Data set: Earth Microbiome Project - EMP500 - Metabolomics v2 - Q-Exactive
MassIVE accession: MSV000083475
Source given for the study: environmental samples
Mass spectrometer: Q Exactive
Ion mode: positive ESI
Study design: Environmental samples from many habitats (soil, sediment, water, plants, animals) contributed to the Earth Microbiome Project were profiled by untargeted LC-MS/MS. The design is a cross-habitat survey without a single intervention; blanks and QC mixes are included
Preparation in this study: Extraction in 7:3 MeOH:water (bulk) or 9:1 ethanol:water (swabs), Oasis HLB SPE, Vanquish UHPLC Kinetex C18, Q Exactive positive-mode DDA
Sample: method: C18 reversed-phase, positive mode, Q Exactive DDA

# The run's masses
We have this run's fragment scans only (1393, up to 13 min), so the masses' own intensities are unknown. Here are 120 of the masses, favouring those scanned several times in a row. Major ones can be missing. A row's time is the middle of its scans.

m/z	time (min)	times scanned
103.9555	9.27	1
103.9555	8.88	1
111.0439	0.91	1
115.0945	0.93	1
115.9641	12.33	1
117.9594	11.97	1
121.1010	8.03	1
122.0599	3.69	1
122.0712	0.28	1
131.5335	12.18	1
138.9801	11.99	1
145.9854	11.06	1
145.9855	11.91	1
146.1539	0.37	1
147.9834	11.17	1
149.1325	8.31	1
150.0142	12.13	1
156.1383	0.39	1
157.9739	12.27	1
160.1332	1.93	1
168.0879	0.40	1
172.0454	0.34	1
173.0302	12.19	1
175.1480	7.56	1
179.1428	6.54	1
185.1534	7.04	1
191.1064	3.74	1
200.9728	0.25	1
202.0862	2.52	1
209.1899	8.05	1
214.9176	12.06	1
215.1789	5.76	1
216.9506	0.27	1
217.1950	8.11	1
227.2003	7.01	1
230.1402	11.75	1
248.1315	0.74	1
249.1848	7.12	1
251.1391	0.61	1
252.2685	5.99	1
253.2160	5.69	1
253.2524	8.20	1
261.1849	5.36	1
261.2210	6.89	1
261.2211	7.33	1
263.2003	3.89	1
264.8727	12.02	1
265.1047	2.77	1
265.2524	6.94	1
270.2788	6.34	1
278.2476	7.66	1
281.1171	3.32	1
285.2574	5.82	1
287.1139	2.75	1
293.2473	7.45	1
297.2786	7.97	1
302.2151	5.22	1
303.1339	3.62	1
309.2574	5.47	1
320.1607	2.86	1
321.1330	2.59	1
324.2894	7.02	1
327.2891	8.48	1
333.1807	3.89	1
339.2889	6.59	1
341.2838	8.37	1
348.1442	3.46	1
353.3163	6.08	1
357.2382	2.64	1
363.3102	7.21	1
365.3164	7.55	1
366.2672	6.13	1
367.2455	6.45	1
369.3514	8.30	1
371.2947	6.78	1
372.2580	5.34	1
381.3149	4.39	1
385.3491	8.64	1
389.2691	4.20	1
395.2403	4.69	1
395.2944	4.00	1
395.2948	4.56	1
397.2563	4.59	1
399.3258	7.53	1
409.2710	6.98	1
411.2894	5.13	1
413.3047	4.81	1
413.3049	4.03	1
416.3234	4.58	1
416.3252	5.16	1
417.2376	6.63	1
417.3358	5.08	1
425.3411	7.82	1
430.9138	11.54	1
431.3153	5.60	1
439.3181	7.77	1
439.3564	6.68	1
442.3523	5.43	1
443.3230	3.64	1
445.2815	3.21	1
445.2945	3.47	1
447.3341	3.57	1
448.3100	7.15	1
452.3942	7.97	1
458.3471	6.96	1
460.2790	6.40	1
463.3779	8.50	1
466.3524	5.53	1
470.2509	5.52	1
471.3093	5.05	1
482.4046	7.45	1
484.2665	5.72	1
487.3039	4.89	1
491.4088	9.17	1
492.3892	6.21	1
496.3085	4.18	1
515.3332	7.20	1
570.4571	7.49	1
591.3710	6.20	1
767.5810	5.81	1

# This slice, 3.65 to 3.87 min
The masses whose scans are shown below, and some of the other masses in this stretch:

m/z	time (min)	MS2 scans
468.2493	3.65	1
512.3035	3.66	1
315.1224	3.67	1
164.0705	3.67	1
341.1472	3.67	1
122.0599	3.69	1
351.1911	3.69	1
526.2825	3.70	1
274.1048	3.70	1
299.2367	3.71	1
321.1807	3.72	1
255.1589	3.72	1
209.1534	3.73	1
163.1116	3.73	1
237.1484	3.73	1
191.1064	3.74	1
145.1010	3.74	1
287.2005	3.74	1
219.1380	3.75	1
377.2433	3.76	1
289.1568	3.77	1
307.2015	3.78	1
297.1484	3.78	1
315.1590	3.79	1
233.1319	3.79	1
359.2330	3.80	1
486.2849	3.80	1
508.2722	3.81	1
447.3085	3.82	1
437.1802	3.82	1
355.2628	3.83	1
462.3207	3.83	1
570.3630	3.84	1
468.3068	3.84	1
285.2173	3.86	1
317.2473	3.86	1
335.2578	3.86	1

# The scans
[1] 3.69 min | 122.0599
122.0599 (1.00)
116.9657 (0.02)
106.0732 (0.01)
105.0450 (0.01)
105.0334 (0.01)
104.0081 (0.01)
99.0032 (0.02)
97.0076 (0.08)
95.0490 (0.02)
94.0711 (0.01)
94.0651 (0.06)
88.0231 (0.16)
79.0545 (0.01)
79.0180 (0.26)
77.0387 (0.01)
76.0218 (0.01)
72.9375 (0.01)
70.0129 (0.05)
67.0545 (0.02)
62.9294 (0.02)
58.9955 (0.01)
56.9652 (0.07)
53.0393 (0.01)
Tentative composition C7H8NO+.

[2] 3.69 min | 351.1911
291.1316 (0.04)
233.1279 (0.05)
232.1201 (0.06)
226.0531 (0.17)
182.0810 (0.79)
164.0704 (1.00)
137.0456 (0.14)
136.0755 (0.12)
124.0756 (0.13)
Tentative composition C18H27N2O5+. Another ion of the same compound would help confirm this.
Peaks: m/z 124.0756 C7H10NO+; m/z 136.0755 C8H10NO+; m/z 164.0704 C9H10NO2+; m/z 182.0810 C9H12NO3+; m/z 233.1279 C13H17N2O2+

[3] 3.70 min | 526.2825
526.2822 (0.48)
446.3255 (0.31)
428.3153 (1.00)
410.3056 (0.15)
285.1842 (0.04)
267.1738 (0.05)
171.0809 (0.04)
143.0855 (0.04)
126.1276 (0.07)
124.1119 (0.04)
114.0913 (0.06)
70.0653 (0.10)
Tentative composition C27H44NO7S+.
Peaks: m/z 70.0653 C4H8N+; m/z 114.0913 C6H12NO+; m/z 124.1119 C8H14N+; m/z 126.1276 C8H16N+; m/z 267.1738 C19H23O+; m/z 428.3153 C27H42NO3+ (loss of H2O4S); m/z 446.3255 C27H44NO4+ (loss of SO3); m/z 526.2822 C27H44NO7S+ (precursor)

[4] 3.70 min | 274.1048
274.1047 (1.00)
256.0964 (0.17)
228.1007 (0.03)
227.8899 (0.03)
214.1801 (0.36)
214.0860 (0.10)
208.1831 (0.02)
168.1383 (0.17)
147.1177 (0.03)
Ion formula C13H17NNaO4+; adduct and structure open. Another ion of the same compound would help confirm this.

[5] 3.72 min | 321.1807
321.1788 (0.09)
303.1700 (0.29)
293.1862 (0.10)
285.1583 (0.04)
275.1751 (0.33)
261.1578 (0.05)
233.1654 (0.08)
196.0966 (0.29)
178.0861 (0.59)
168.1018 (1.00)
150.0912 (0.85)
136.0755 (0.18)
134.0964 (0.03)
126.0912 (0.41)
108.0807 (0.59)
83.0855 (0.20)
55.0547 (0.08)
C17H25N2O4+; most likely C17H24N2O4 as [M+H]+. No structure assigned.
Peaks: m/z 55.0547 C4H7+; m/z 83.0855 C6H11+; m/z 108.0807 C7H10N+; m/z 126.0912 C7H12NO+; m/z 136.0755 C8H10NO+; m/z 150.0912 C9H12NO+; m/z 168.1018 C9H14NO2+; m/z 178.0861 C10H12NO2+; m/z 196.0966 C10H14NO3+; m/z 233.1654 C14H21N2O+ (loss of C3H4O3); m/z 275.1751 C16H23N2O2+ (loss of CH2O2); m/z 293.1862 C16H25N2O3+ (loss of CO); m/z 303.1700 C17H23N2O3+ (loss of H2O); m/z 321.1788 C17H25N2O4+ (precursor)

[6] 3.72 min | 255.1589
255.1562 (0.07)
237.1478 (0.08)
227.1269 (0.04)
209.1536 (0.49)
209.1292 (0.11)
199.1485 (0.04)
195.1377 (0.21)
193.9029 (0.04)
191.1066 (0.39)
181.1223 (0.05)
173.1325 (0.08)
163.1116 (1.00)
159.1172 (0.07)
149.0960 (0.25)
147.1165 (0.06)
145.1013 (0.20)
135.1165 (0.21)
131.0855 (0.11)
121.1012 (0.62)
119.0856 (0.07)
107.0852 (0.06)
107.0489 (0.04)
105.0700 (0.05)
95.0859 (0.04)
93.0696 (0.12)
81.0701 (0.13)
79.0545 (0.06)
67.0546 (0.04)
Ion formula C14H23O4+; adduct and structure open.
Peaks: m/z 79.0545 C6H7+; m/z 81.0701 C6H9+; m/z 93.0696 C7H9+; m/z 95.0859 C7H11+; m/z 105.0700 C8H9+; m/z 107.0489 C7H7O+; m/z 107.0852 C8H11+; m/z 119.0856 C9H11+; m/z 131.0855 C10H11+; m/z 145.1013 C11H13+; m/z 147.1165 C11H15+; m/z 149.0960 C10H13O+; m/z 159.1172 C12H15+; m/z 163.1116 C11H15O+ (loss of C3H8O3); m/z 173.1325 C13H17+; m/z 181.1223 C11H17O2+ (loss of C3H6O2); m/z 191.1066 C12H15O2+; m/z 195.1377 C12H19O2+ (loss of C2H4O2); m/z 209.1536 C13H21O2+ (loss of CH2O2); m/z 227.1269 C12H19O4+ (loss of C2H4); m/z 237.1478 C14H21O3+ (loss of H2O); m/z 255.1562 C14H23O4+ (precursor)

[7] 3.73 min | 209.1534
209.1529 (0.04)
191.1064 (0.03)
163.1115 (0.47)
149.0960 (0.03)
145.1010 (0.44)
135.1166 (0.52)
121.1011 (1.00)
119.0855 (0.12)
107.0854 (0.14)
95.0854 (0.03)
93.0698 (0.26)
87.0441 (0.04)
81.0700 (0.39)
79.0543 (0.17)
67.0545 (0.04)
Ion formula C13H21O2+; adduct and structure open.
Peaks: m/z 67.0545 C5H7+; m/z 79.0543 C6H7+; m/z 81.0700 C6H9+; m/z 87.0441 C4H7O2+; m/z 93.0698 C7H9+; m/z 107.0854 C8H11+; m/z 119.0855 C9H11+ (loss of C4H10O2); m/z 145.1010 C11H13+; m/z 163.1115 C11H15O+ (loss of C2H6O); m/z 209.1529 C13H21O2+ (precursor)

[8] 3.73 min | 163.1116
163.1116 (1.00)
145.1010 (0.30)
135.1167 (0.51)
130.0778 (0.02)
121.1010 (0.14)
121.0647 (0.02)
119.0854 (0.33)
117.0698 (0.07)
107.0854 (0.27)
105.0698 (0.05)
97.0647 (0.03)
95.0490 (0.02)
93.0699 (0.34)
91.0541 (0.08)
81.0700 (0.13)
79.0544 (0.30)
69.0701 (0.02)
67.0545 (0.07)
Ion formula C11H15O+; adduct and structure open.
Peaks: m/z 67.0545 C5H7+ (loss of C6H8O); m/z 79.0544 C6H7+ (loss of C5H8O); m/z 81.0700 C6H9+ (loss of C5H6O); m/z 91.0541 C7H7+ (loss of C4H8O); m/z 93.0699 C7H9+ (loss of C4H6O); m/z 97.0647 C6H9O+ (loss of C5H6); m/z 105.0698 C8H9+ (loss of C3H6O); m/z 107.0854 C8H11+ (loss of C3H4O); m/z 117.0698 C9H9+ (loss of C2H6O); m/z 119.0854 C9H11+ (loss of C2H4O); m/z 121.0647 C8H9O+ (loss of C3H6); m/z 145.1010 C11H13+ (loss of H2O); m/z 163.1116 C11H15O+ (precursor)

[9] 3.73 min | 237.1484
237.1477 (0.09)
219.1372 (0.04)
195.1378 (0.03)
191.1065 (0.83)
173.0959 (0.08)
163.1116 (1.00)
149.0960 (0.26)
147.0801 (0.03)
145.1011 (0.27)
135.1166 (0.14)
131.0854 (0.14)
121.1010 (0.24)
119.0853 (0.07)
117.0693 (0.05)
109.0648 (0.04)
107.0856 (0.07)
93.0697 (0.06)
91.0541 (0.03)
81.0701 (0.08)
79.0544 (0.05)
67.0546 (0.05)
Ion formula C14H21O3+; adduct and structure open.
Peaks: m/z 67.0546 C5H7+; m/z 79.0544 C6H7+; m/z 81.0701 C6H9+; m/z 93.0697 C7H9+; m/z 107.0856 C8H11+; m/z 117.0693 C9H9+; m/z 119.0853 C9H11+; m/z 131.0854 C10H11+; m/z 145.1011 C11H13+ (loss of C3H8O3); m/z 149.0960 C10H13O+ (loss of C4H8O2); m/z 163.1116 C11H15O+ (loss of C3H6O2); m/z 173.0959 C12H13O+; m/z 191.1065 C12H15O2+ (loss of C2H6O); m/z 237.1477 C14H21O3+ (precursor)

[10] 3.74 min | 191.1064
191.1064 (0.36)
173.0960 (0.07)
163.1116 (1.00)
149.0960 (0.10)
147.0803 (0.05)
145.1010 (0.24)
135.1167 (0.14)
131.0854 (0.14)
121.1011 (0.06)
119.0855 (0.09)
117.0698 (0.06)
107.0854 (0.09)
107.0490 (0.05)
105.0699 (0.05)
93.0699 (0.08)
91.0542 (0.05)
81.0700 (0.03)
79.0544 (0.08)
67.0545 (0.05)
Ion formula C12H15O2+; adduct and structure open.
Peaks: m/z 67.0545 C5H7+; m/z 79.0544 C6H7+; m/z 91.0542 C7H7+; m/z 93.0699 C7H9+ (loss of C5H6O2); m/z 105.0699 C8H9+ (loss of C4H6O2); m/z 107.0490 C7H7O+ (loss of C5H8O); m/z 107.0854 C8H11+ (loss of C4H4O2); m/z 117.0698 C9H9+ (loss of C3H6O2); m/z 119.0855 C9H11+ (loss of C3H4O2); m/z 131.0854 C10H11+ (loss of C2H4O2); m/z 145.1010 C11H13+ (loss of CH2O2); m/z 147.0803 C10H11O+ (loss of C2H4O); m/z 149.0960 C10H13O+ (loss of C2H2O); m/z 163.1116 C11H15O+ (loss of CO); m/z 173.0960 C12H13O+ (loss of H2O); m/z 191.1064 C12H15O2+ (precursor)

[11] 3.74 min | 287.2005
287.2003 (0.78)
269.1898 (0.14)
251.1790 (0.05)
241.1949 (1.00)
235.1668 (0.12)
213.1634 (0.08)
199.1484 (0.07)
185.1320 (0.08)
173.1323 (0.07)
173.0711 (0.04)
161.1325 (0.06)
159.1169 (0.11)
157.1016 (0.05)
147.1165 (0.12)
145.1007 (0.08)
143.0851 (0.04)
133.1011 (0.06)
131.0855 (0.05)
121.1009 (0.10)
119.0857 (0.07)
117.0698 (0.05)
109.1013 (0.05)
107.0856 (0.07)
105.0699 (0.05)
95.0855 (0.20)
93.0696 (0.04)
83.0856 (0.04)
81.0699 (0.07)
Ion formula C19H27O2+; adduct and structure open.
Peaks: m/z 81.0699 C6H9+; m/z 93.0696 C7H9+; m/z 95.0855 C7H11+; m/z 105.0699 C8H9+; m/z 107.0856 C8H11+; m/z 109.1013 C8H13+; m/z 117.0698 C9H9+; m/z 119.0857 C9H11+; m/z 131.0855 C10H11+; m/z 133.1011 C10H13+; m/z 145.1007 C11H13+; m/z 147.1165 C11H15+; m/z 157.1016 C12H13+; m/z 159.1169 C12H15+; m/z 161.1325 C12H17+; m/z 173.1323 C13H17+; m/z 185.1320 C14H17+; m/z 199.1484 C15H19+ (loss of C4H8O2); m/z 213.1634 C16H21+ (loss of C3H6O2); m/z 241.1949 C18H25+ (loss of CH2O2); m/z 251.1790 C19H23+ (loss of 2 H2O); m/z 269.1898 C19H25O+ (loss of H2O); m/z 287.2003 C19H27O2+ (precursor)

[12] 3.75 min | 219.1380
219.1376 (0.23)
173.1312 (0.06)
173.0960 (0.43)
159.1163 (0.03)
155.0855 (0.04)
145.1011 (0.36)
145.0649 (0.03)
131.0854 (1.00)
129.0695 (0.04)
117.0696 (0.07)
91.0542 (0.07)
Ion formula C14H19O2+; adduct and structure open.
Peaks: m/z 91.0542 C7H7+; m/z 117.0696 C9H9+; m/z 131.0854 C10H11+ (loss of C4H8O2); m/z 145.1011 C11H13+ (loss of C3H6O2); m/z 173.0960 C12H13O+ (loss of C2H6O); m/z 219.1376 C14H19O2+ (precursor)

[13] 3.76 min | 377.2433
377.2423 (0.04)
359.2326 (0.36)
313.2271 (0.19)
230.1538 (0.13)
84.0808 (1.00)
Tentative composition C21H33N2O4+.
Peaks: m/z 84.0808 C5H10N+; m/z 230.1538 C15H20NO+; m/z 313.2271 C20H29N2O+ (loss of CH2O2 + H2O); m/z 359.2326 C21H31N2O3+ (loss of H2O); m/z 377.2423 C21H33N2O4+ (precursor)

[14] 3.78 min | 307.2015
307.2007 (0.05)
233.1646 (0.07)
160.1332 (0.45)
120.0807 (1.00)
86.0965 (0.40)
C17H27N2O3+; most likely C17H26N2O3 as [M+H]+. No structure assigned.
Structure candidates for C17H26N2O3 [M+H]+, most likely first: CCOC(=O)C(CC(C)C)NC(=O)C(N)Cc1ccccc1 (in silico): 20%; not listed: 80%
Peaks: m/z 86.0965 C5H12N+; m/z 120.0807 C8H10N+; m/z 160.1332 C8H18NO2+; m/z 233.1646 C14H21N2O+ (loss of C3H6O2); m/z 307.2007 C17H27N2O3+ (precursor)

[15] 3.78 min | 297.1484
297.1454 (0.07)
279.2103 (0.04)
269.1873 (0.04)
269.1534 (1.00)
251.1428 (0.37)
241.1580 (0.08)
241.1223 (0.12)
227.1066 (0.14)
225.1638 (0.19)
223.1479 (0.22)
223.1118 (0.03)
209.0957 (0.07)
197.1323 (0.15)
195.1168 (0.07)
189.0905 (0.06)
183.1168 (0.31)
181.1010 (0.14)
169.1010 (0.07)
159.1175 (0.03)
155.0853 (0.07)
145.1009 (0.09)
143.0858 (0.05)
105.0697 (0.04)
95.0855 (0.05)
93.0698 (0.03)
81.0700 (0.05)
Level 3: related to the [M+H-H2O]+ ion of 11-Methyl-6-methylidene-16-oxo-15-oxapentacyclo[9.3.2.15,8.01,10.02,8]heptadecane-9-carboxylic acid, C=C1CC23CC1CCC2C12CCCC(C)(C(=O)O1)C2C3C(=O)O, with -H2 (-2.0157 Da). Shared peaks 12, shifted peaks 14. That gives C19H21O3+. The scaffold is a hypothesis.
Peaks: m/z 81.0700 C6H9+; m/z 93.0698 C7H9+; m/z 95.0855 C7H11+; m/z 105.0697 C8H9+; m/z 143.0858 C11H11+; m/z 145.1009 C11H13+; m/z 155.0853 C12H11+; m/z 159.1175 C12H15+; m/z 169.1010 C13H13+; m/z 181.1010 C14H13+; m/z 183.1168 C14H15+; m/z 189.0905 C12H13O2+; m/z 195.1168 C15H15+; m/z 197.1323 C15H17+; m/z 209.0957 C15H13O+ (loss of C4H8O2); m/z 223.1118 C16H15O+ (loss of C3H6O2); m/z 223.1479 C17H19+ (loss of C2H2O3); m/z 225.1638 C17H21+ (loss of C2O3); m/z 227.1066 C15H15O2+ (loss of C4H6O); m/z 241.1223 C16H17O2+ (loss of C3H4O); m/z 241.1580 C17H21O+ (loss of C2O2); m/z 251.1428 C18H19O+ (loss of CH2O2); m/z 269.1534 C18H21O2+ (loss of CO); m/z 297.1454 C19H21O3+ (precursor)

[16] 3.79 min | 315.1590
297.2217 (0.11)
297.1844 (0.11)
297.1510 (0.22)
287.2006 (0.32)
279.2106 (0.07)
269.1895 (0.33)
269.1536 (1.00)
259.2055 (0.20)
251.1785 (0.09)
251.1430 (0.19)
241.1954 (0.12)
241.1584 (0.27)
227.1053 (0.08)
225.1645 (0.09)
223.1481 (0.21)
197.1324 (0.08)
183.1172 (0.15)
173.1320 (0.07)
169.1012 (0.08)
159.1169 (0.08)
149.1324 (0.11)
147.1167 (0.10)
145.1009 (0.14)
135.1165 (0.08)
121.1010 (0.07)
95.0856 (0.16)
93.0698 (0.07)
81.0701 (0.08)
Ion formula C19H23O4+; adduct and structure open.
Structure candidates, most likely first: Gibberellin A4, C=C1CC23CC1CCC2C12CCC(O)C(C)(C(=O)O1)C2C3C(=O)O as [M+H-H2O]+: 8%; 2,3-Didehydro-gibberellin A9, C=C1CC23CC1CCC2C12CC=CC(C)(C(=O)O1)C2C3C(=O)O as [M+H]+: 4%; not listed: 88%
Peaks: m/z 81.0701 C6H9+; m/z 93.0698 C7H9+; m/z 95.0856 C7H11+; m/z 145.1009 C11H13+; m/z 147.1167 C11H15+; m/z 149.1324 C11H17+; m/z 159.1169 C12H15+; m/z 169.1012 C13H13+; m/z 173.1320 C13H17+; m/z 183.1172 C14H15+; m/z 197.1324 C15H17+; m/z 223.1481 C17H19+ (loss of C2H4O4); m/z 225.1645 C17H21+ (loss of C2H2O4); m/z 241.1584 C17H21O+ (loss of C2H2O3); m/z 251.1430 C18H19O+ (loss of CH2O2 + H2O); m/z 269.1536 C18H21O2+ (loss of CH2O2)

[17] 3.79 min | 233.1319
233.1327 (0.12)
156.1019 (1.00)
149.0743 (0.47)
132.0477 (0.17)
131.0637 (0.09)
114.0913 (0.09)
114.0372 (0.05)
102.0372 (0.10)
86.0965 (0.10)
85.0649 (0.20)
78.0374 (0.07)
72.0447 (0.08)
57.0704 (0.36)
C10H21N2O2S+; most likely C10H20N2O2S as [M+H]+. No structure assigned.
Structure candidates for C10H20N2O2S [M+H]+, most likely first: CCC(C)C(=O)NCCC(=O)NCCS (in silico): 15%; not listed: 85%
Peaks: m/z 57.0704 C4H9+; m/z 72.0447 C3H6NO+; m/z 78.0374 C2H8NS+; m/z 85.0649 C5H9O+; m/z 86.0965 C5H12N+; m/z 102.0372 C4H8NS+; m/z 114.0372 C5H8NS+; m/z 114.0913 C6H12NO+; m/z 131.0637 C5H11N2S+; m/z 132.0477 C5H10NOS+; m/z 149.0743 C5H13N2OS+ (loss of C5H8O); m/z 156.1019 C8H14NO2+ (loss of C2H7NS); m/z 233.1327 C10H21N2O2S+ (precursor)

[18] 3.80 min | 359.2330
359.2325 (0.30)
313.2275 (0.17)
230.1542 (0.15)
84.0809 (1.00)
Ion formula C21H31N2O3+; adduct and structure open.
Peaks: m/z 84.0809 C5H10N+; m/z 230.1542 C15H20NO+; m/z 313.2275 C20H29N2O+ (loss of CH2O2); m/z 359.2325 C21H31N2O3+ (precursor)

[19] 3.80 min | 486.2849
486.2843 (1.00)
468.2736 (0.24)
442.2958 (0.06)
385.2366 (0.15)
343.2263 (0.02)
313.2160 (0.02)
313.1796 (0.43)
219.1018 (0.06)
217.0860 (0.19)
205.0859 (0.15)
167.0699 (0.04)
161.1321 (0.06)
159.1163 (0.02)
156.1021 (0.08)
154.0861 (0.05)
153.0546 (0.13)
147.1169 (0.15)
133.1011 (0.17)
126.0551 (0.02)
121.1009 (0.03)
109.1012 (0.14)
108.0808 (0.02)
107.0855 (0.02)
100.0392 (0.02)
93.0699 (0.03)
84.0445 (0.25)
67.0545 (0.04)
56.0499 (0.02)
Ion formula C28H40NO6+; adduct and structure open.
Peaks: m/z 56.0499 C3H6N+; m/z 67.0545 C5H7+; m/z 84.0445 C4H6NO+; m/z 93.0699 C7H9+; m/z 100.0392 C4H6NO2+; m/z 107.0855 C8H11+; m/z 108.0808 C7H10N+; m/z 109.1012 C8H13+; m/z 126.0551 C6H8NO2+; m/z 133.1011 C10H13+; m/z 147.1169 C11H15+; m/z 153.0546 C8H9O3+; m/z 154.0861 C8H12NO2+; m/z 156.1021 C8H14NO2+; m/z 159.1163 C12H15+; m/z 161.1321 C12H17+; m/z 167.0699 C9H11O3+; m/z 205.0859 C12H13O3+; m/z 217.0860 C13H13O3+; m/z 219.1018 C13H15O3+; m/z 313.1796 C20H25O3+; m/z 313.2160 C21H29O2+; m/z 343.2263 C22H31O3+; m/z 385.2366 C24H33O4+; m/z 442.2958 C27H40NO4+ (loss of CO2); m/z 468.2736 C28H38NO5+ (loss of H2O); m/z 486.2843 C28H40NO6+ (precursor)

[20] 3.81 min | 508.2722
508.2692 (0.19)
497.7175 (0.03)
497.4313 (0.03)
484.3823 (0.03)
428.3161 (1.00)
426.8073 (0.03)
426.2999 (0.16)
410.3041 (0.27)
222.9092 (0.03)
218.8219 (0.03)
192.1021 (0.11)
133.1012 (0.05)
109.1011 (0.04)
Ion formula C27H42NO6S+; adduct and structure open.
Peaks: m/z 133.1012 C10H13+; m/z 192.1021 C11H14NO2+; m/z 410.3041 C27H40NO2+ (loss of H2O4S); m/z 426.2999 C27H40NO3+ (loss of H2O3S); m/z 428.3161 C27H42NO3+ (loss of SO3); m/z 508.2692 C27H42NO6S+ (precursor)

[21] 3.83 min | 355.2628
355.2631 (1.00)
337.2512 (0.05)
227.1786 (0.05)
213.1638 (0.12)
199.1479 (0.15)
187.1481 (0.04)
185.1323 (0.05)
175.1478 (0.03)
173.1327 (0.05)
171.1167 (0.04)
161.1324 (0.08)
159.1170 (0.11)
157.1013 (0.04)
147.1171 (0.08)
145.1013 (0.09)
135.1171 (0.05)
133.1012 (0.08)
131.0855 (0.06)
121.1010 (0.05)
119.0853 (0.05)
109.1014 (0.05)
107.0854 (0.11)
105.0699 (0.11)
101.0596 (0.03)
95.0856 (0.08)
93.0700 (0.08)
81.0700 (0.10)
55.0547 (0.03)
Ion formula C24H35O2+; adduct and structure open.
Peaks: m/z 55.0547 C4H7+; m/z 81.0700 C6H9+; m/z 93.0700 C7H9+; m/z 95.0856 C7H11+; m/z 101.0596 C5H9O2+; m/z 105.0699 C8H9+; m/z 107.0854 C8H11+; m/z 109.1014 C8H13+; m/z 119.0853 C9H11+; m/z 131.0855 C10H11+; m/z 133.1012 C10H13+; m/z 145.1013 C11H13+; m/z 147.1171 C11H15+; m/z 157.1013 C12H13+; m/z 159.1170 C12H15+; m/z 161.1324 C12H17+; m/z 171.1167 C13H15+; m/z 173.1327 C13H17+; m/z 175.1478 C13H19+; m/z 185.1323 C14H17+; m/z 187.1481 C14H19+; m/z 199.1479 C15H19+; m/z 213.1638 C16H21+; m/z 227.1786 C17H23+; m/z 355.2631 C24H35O2+ (precursor)

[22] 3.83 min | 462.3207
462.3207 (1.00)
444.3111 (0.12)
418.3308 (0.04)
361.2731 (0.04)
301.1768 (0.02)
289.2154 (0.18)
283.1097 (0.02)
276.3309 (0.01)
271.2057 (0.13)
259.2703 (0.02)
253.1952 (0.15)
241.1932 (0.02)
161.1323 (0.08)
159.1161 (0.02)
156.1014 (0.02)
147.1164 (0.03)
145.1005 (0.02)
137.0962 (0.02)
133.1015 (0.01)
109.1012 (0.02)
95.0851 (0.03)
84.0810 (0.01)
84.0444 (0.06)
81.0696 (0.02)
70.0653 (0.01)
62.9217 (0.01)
Ion formula C27H44NO5+; adduct and structure open.
Peaks: m/z 70.0653 C4H8N+; m/z 81.0696 C6H9+; m/z 84.0444 C4H6NO+; m/z 84.0810 C5H10N+; m/z 95.0851 C7H11+; m/z 109.1012 C8H13+; m/z 133.1015 C10H13+; m/z 137.0962 C9H13O+; m/z 145.1005 C11H13+; m/z 147.1164 C11H15+; m/z 156.1014 C8H14NO2+; m/z 159.1161 C12H15+; m/z 161.1323 C12H17+; m/z 253.1952 C19H25+; m/z 271.2057 C19H27O+; m/z 289.2154 C19H29O2+; m/z 361.2731 C23H37O3+; m/z 418.3308 C26H44NO3+ (loss of CO2); m/z 444.3111 C27H42NO4+ (loss of H2O); m/z 462.3207 C27H44NO5+ (precursor)

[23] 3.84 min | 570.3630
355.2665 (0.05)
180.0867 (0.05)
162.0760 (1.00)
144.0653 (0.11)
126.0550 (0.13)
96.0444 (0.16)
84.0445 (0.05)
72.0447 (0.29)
C30H52NO9+; most likely C30H51NO9 as [M+H]+. No structure assigned.
Peaks: m/z 72.0447 C3H6NO+; m/z 84.0445 C4H6NO+; m/z 96.0444 C5H6NO+; m/z 126.0550 C6H8NO2+; m/z 144.0653 C6H10NO3+; m/z 162.0760 C6H12NO4+; m/z 180.0867 C6H14NO5+

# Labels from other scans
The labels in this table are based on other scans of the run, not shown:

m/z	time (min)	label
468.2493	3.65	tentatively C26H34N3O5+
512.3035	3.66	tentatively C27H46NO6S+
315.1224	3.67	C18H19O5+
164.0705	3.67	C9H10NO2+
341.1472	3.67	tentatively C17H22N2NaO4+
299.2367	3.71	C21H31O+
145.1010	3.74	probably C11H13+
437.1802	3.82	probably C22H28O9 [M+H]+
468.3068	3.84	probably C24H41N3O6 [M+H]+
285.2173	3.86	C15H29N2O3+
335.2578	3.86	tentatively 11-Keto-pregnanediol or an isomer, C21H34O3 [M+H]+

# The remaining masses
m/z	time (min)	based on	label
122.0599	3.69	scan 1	tentatively C7H8NO+
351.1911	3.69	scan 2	tentatively C18H27N2O5+
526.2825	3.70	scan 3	tentatively C27H44NO7S+
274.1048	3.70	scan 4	probably C13H17NNaO4+
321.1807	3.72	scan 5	probably C17H24N2O4 [M+H]+
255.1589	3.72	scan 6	C14H23O4+
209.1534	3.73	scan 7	C13H21O2+
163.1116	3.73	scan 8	C11H15O+
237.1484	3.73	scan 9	C14H21O3+
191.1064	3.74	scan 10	C12H15O2+
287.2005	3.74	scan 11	C19H27O2+
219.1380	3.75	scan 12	C14H19O2+
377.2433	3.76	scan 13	tentatively C21H33N2O4+
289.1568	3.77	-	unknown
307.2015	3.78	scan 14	probably C17H26N2O3 [M+H]+
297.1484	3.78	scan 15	C19H21O3+
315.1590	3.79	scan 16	C19H23O4+
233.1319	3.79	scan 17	probably C10H20N2O2S [M+H]+
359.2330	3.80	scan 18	C21H31N2O3+
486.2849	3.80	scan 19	C28H40NO6+
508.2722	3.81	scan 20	C27H42NO6S+
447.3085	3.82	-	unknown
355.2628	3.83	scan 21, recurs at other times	C24H35O2+ (perhaps background, or a peak's tail)
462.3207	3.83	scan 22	C27H44NO5+
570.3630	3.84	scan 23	probably C30H51NO9 [M+H]+
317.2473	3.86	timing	probably [M+H-H2O]+ of the molecule that gives 335.2578 (tentatively 11-Keto-pregnanediol or an isomer)

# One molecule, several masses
- At 3.86 min, 2 masses probably come from one molecule, tentatively 11-Keto-pregnanediol or an isomer (C21H34O3): 335.2578 [M+H]+ and 317.2473 [M+H-H2O]+.